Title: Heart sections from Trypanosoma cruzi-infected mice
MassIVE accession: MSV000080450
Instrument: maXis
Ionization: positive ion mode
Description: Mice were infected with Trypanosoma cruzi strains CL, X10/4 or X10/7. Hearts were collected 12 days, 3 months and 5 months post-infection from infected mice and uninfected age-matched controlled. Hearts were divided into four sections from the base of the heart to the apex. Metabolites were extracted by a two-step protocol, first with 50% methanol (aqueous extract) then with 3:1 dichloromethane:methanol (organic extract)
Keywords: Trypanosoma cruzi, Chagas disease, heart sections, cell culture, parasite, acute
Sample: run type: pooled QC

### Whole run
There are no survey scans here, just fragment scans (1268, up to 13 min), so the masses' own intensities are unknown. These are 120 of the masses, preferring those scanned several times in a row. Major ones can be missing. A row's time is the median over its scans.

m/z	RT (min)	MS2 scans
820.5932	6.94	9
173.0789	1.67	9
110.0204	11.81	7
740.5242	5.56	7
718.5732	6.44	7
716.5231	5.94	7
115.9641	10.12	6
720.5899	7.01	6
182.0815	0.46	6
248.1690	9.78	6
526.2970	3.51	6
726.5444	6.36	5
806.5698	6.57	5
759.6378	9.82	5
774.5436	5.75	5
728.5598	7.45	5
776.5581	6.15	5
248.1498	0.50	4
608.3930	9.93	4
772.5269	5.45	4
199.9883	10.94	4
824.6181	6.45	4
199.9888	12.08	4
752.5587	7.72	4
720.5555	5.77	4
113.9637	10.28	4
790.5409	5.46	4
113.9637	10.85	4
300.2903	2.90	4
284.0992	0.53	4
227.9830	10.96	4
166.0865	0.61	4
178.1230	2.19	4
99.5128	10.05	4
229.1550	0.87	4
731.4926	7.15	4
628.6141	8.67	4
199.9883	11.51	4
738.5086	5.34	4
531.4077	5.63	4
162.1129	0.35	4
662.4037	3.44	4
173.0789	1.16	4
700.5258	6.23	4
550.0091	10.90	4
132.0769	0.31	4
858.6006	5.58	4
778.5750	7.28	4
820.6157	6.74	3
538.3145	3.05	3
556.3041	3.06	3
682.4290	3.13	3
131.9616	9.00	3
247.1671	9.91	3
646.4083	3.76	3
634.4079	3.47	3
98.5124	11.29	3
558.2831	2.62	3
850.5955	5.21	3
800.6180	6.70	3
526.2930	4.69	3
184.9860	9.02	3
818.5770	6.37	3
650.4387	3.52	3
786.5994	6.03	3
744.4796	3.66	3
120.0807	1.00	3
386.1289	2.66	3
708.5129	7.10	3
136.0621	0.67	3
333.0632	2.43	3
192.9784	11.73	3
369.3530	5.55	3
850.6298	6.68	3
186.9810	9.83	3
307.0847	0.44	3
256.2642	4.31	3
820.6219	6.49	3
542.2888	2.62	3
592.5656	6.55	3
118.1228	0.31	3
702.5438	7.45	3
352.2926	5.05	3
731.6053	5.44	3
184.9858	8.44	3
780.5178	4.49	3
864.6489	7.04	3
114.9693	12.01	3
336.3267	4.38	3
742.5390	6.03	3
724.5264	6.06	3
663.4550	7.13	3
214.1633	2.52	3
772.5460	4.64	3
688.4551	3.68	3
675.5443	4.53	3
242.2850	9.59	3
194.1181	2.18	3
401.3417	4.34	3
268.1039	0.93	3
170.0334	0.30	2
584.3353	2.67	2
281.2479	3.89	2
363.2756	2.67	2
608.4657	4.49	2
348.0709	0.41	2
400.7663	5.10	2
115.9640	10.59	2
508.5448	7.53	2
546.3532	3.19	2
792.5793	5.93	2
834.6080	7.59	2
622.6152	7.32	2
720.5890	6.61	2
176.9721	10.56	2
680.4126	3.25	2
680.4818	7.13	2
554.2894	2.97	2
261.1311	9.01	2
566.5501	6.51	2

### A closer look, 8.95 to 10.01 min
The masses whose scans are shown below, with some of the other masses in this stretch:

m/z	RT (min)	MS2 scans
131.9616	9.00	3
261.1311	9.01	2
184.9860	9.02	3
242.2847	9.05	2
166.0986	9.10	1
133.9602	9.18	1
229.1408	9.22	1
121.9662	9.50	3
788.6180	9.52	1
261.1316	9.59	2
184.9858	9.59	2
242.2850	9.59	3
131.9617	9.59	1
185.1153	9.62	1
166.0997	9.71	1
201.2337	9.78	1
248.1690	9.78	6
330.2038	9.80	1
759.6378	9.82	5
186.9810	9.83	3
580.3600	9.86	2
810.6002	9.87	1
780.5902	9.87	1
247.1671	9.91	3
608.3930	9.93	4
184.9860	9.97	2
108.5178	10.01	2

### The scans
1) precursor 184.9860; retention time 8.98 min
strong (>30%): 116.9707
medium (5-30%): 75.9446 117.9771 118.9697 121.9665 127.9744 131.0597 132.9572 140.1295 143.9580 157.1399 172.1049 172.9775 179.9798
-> Reads as inorganic or metal-containing ion. A better scan would help confirm this.

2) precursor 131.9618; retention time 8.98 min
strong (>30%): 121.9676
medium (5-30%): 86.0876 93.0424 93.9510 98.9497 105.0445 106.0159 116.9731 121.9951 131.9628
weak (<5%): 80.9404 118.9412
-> Reads as inorganic or metal-containing ion. A better scan would help confirm this.

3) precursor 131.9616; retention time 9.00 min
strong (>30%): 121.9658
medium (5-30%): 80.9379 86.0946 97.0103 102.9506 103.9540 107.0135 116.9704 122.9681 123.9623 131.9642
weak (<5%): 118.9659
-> Reads as inorganic or metal-containing ion. A better scan would help confirm this.

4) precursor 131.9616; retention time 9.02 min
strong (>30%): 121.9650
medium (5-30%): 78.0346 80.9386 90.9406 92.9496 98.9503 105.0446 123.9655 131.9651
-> Reads as inorganic or metal-containing ion.

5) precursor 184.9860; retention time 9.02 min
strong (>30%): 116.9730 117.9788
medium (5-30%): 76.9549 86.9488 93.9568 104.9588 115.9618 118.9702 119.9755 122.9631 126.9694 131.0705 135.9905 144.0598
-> Reads as inorganic or metal-containing ion.

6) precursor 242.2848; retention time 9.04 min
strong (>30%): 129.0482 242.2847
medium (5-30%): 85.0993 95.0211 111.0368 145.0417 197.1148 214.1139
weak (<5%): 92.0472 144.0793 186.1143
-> Ion formula probably C16H36N+.

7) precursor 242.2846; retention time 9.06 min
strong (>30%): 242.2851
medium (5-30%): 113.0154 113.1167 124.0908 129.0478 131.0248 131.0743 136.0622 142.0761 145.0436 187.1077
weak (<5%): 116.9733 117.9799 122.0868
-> Ion formula probably C16H36N+.

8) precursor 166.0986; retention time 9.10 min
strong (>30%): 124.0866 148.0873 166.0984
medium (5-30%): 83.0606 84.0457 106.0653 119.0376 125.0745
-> Ion C8H12N3O+, likely [M+H]+ of C8H11N3O; structure open.
Fragment ions: 166.0984 = precursor | 148.0873 = C8H10N3+ (H2O lost) | 124.0866 = C6H10N3+ (C2H2O lost) | 119.0376 = C7H5NO+• | 106.0653 = C7H8N+ (CH4N2O lost) | 83.0606 = C4H7N2+ (C4H5NO lost)
Ranked candidates for C8H11N3O [M+H]+: N-(2,4-diaminophenyl)acetamide, CC(=O)Nc1ccc(N)cc1N: 6% | CC(=O)Nc1ccc(C)c(N)n1 (in silico): 5% | CC(=O)Nc1nc(N)ccc1C (in silico): 4% | CC(=O)Nc1cc(C)cc(N)n1 (in silico): 4% | something else: 81%

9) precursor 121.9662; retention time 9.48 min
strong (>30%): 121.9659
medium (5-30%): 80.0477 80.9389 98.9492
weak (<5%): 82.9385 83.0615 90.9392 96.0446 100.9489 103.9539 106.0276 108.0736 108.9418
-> Reads as inorganic or metal-containing ion.

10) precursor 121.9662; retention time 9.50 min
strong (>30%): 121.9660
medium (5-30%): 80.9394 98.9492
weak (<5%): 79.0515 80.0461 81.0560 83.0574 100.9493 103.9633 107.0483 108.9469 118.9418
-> Reads as inorganic or metal-containing ion.

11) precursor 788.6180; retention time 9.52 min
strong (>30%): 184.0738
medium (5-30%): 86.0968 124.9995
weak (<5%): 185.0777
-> Level 3: PC 36:1 | C44H86NO8P | [M+H]+.
Fragment ions: 86.0968 = C5H12N+

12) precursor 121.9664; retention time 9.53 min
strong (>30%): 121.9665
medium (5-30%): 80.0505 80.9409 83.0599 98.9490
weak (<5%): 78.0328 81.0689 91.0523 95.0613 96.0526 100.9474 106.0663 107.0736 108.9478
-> Reads as inorganic or metal-containing ion.

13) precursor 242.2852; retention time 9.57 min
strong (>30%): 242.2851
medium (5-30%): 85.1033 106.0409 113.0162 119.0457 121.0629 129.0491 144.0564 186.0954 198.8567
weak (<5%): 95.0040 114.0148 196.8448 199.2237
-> Ion formula probably C16H36N+. A better scan would help confirm this.

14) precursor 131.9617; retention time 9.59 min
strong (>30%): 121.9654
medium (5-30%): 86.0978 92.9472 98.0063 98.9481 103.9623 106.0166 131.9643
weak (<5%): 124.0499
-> Reads as inorganic or metal-containing ion.

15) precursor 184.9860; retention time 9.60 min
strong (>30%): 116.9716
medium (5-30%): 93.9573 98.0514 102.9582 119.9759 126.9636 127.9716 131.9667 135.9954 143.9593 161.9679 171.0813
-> Tentative formulas, best first: C5H2ClN4O2+, score 0.18.

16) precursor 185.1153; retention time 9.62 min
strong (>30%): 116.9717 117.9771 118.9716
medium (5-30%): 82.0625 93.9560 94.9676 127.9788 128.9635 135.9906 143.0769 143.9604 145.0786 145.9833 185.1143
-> Reads as inorganic or metal-containing ion.

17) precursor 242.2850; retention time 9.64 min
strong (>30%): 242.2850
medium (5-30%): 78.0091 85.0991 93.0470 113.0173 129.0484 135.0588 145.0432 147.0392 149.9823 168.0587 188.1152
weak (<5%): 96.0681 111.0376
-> Ion formula probably C16H36N+.

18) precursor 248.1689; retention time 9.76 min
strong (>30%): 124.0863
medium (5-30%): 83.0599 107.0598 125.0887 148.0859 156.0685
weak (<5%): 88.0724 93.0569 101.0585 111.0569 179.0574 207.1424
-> Unknown.

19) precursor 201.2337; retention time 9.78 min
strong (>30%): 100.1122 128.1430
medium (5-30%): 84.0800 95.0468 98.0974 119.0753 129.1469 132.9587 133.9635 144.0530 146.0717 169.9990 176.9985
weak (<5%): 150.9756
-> Ion formula probably C12H29N2+. This spectrum alone may not be enough to confirm it.
Fragment ions: 128.1430 = C8H18N+ (C4H11N lost) | 100.1122 = C6H14N+ | 98.0974 = C6H12N+ | 84.0800 = C5H10N+

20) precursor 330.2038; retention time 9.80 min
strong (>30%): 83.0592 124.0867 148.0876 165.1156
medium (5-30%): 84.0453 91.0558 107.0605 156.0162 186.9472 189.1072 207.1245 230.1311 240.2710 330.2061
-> Small ions: 107.0605 C6H7N2+, 84.0453 C4H6NO+.

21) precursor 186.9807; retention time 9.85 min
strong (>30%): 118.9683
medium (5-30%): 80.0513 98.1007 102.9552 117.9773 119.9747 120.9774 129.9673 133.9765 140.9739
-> Tentative formulas, best first: C5H3N2O4S+, score 0.24.

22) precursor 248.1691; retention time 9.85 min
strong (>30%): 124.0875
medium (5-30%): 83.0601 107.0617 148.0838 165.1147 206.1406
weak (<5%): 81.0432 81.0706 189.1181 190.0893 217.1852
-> Ion formula probably C12H19N6+. What was isolated is the M+1 isotope of that ion.

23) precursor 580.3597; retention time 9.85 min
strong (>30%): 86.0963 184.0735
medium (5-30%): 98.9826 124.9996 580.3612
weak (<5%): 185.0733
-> Ion C28H55NO9P+, likely [M+H]+ of C28H54NO9P; structure open. Class: Glycerophospholipids.
Fragment ions: 580.3612 = precursor | 86.0963 = C5H12N+

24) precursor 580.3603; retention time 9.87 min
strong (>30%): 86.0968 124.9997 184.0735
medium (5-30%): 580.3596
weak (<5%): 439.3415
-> Ion C28H55NO9P+, likely [M+H]+ of C28H54NO9P; structure open. Class: Glycerophospholipids.
Fragment ions: 580.3596 = precursor | 86.0968 = C5H12N+

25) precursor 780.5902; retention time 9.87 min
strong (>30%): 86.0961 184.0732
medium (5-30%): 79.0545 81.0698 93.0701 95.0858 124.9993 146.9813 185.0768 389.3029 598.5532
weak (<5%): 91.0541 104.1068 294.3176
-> Ion C45H83NO7P+, likely [M+H]+ of C45H82NO7P; structure open. Class: Glycerophospholipids.
Fragment ions: 389.3029 = C25H41O3+ | 95.0858 = C7H11+ | 93.0701 = C7H9+ | 91.0541 = C7H7+ | 86.0961 = C5H12N+ | 81.0698 = C6H9+ | 79.0545 = C6H7+

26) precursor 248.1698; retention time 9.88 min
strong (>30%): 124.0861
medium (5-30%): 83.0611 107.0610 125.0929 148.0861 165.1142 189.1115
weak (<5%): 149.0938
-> Ion formula probably C12H19N6+. What was isolated is the M+1 isotope of that ion.

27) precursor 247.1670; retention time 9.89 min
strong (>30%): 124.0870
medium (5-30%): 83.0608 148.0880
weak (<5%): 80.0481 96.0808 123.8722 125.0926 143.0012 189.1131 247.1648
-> Ion formula probably C12H19N6+.
Fragment ions: 247.1648 = precursor | 189.1131 = C10H13N4+ (C2H6N2 lost) | 148.0880 = C8H10N3+ (C4H9N3 lost) | 124.0870 = C6H10N3+ | 83.0608 = C4H7N2+

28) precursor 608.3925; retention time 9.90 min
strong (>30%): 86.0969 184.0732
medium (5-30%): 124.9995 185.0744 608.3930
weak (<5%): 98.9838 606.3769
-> A weak lead: PC 22:1;O, C30H58NO9P, [M+H]+.
Fragment ions: 608.3930 = precursor | 86.0969 = C5H12N+

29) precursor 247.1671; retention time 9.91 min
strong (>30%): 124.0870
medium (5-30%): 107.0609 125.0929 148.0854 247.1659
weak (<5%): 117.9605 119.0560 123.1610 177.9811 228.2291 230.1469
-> Ion formula probably C12H19N6+. This spectrum alone may not be enough to confirm it.
Fragment ions: 247.1659 = precursor | 124.0870 = C6H10N3+ | 107.0609 = C6H7N2+

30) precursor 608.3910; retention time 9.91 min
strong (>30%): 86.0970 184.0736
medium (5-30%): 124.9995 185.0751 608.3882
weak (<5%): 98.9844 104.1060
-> A weak lead: PC 22:1;O, C30H58NO9P, [M+H]+.
Fragment ions: 608.3882 = precursor | 98.9844 = H4O4P+ | 86.0970 = C5H12N+

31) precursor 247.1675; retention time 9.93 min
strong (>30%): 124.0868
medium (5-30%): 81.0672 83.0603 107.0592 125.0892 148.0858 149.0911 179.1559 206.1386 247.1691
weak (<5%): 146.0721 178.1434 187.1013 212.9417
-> Ion formula probably C12H19N6+. A better scan would help confirm this.
Fragment ions: 247.1691 = precursor | 124.0868 = C6H10N3+ | 83.0603 = C4H7N2+

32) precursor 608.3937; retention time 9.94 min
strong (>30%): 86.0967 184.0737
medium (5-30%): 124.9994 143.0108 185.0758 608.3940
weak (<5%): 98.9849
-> A weak lead: PC 22:1;O, C30H58NO9P, [M+H]+.
Fragment ions: 608.3940 = precursor | 143.0108 = C2H8O5P+ | 86.0967 = C5H12N+

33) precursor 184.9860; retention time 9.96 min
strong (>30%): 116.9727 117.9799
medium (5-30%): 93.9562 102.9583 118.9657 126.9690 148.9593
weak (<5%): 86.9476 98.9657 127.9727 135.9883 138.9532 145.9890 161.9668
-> Reads as inorganic or metal-containing ion.

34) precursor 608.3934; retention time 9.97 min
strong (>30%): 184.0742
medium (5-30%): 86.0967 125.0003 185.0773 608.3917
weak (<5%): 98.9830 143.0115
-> A weak lead: PC 22:1;O, C30H58NO9P, [M+H]+.
Fragment ions: 608.3917 = precursor | 86.0967 = C5H12N+

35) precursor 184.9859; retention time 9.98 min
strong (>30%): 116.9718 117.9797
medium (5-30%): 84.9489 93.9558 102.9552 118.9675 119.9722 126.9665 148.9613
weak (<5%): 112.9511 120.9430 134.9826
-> Reads as inorganic or metal-containing ion.

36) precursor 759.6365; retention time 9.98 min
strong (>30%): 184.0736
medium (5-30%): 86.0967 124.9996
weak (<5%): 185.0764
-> sphingomyelin; SM 38:1;O2; C43H87N2O6P; [M+H]+.
Fragment ions: 86.0967 = C5H12N+

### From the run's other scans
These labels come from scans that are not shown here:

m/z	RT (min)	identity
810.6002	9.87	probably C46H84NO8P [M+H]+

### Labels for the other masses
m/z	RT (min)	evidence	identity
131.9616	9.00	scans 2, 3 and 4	probably an inorganic or metal-containing ion
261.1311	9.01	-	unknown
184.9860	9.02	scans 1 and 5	probably an inorganic or metal-containing ion
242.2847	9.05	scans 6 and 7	tentatively C16H36N+
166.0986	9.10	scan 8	probably C8H11N3O [M+H]+
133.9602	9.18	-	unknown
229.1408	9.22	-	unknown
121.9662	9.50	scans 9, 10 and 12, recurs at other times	probably an inorganic or metal-containing ion (perhaps background, or a peak's tail)
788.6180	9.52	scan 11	PC 36:1, C44H86NO8P [M+H]+
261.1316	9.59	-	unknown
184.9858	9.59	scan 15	unknown
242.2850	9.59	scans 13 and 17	tentatively C16H36N+
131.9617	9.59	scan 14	probably an inorganic or metal-containing ion
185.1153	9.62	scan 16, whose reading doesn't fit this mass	unknown
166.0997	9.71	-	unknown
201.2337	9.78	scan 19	tentatively C12H29N2+
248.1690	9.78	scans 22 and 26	perhaps an isotope peak of C12H19N6+
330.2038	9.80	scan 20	unknown
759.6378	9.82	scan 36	SM 38:1;O2, C43H87N2O6P [M+H]+
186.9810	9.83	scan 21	unknown
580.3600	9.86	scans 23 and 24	probably C28H54NO9P [M+H]+
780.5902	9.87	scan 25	probably C45H82NO7P [M+H]+
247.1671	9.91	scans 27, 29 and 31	tentatively C12H19N6+
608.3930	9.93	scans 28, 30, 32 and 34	tentatively PC 22:1;O, C30H58NO9P [M+H]+
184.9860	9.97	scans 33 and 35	probably an inorganic or metal-containing ion
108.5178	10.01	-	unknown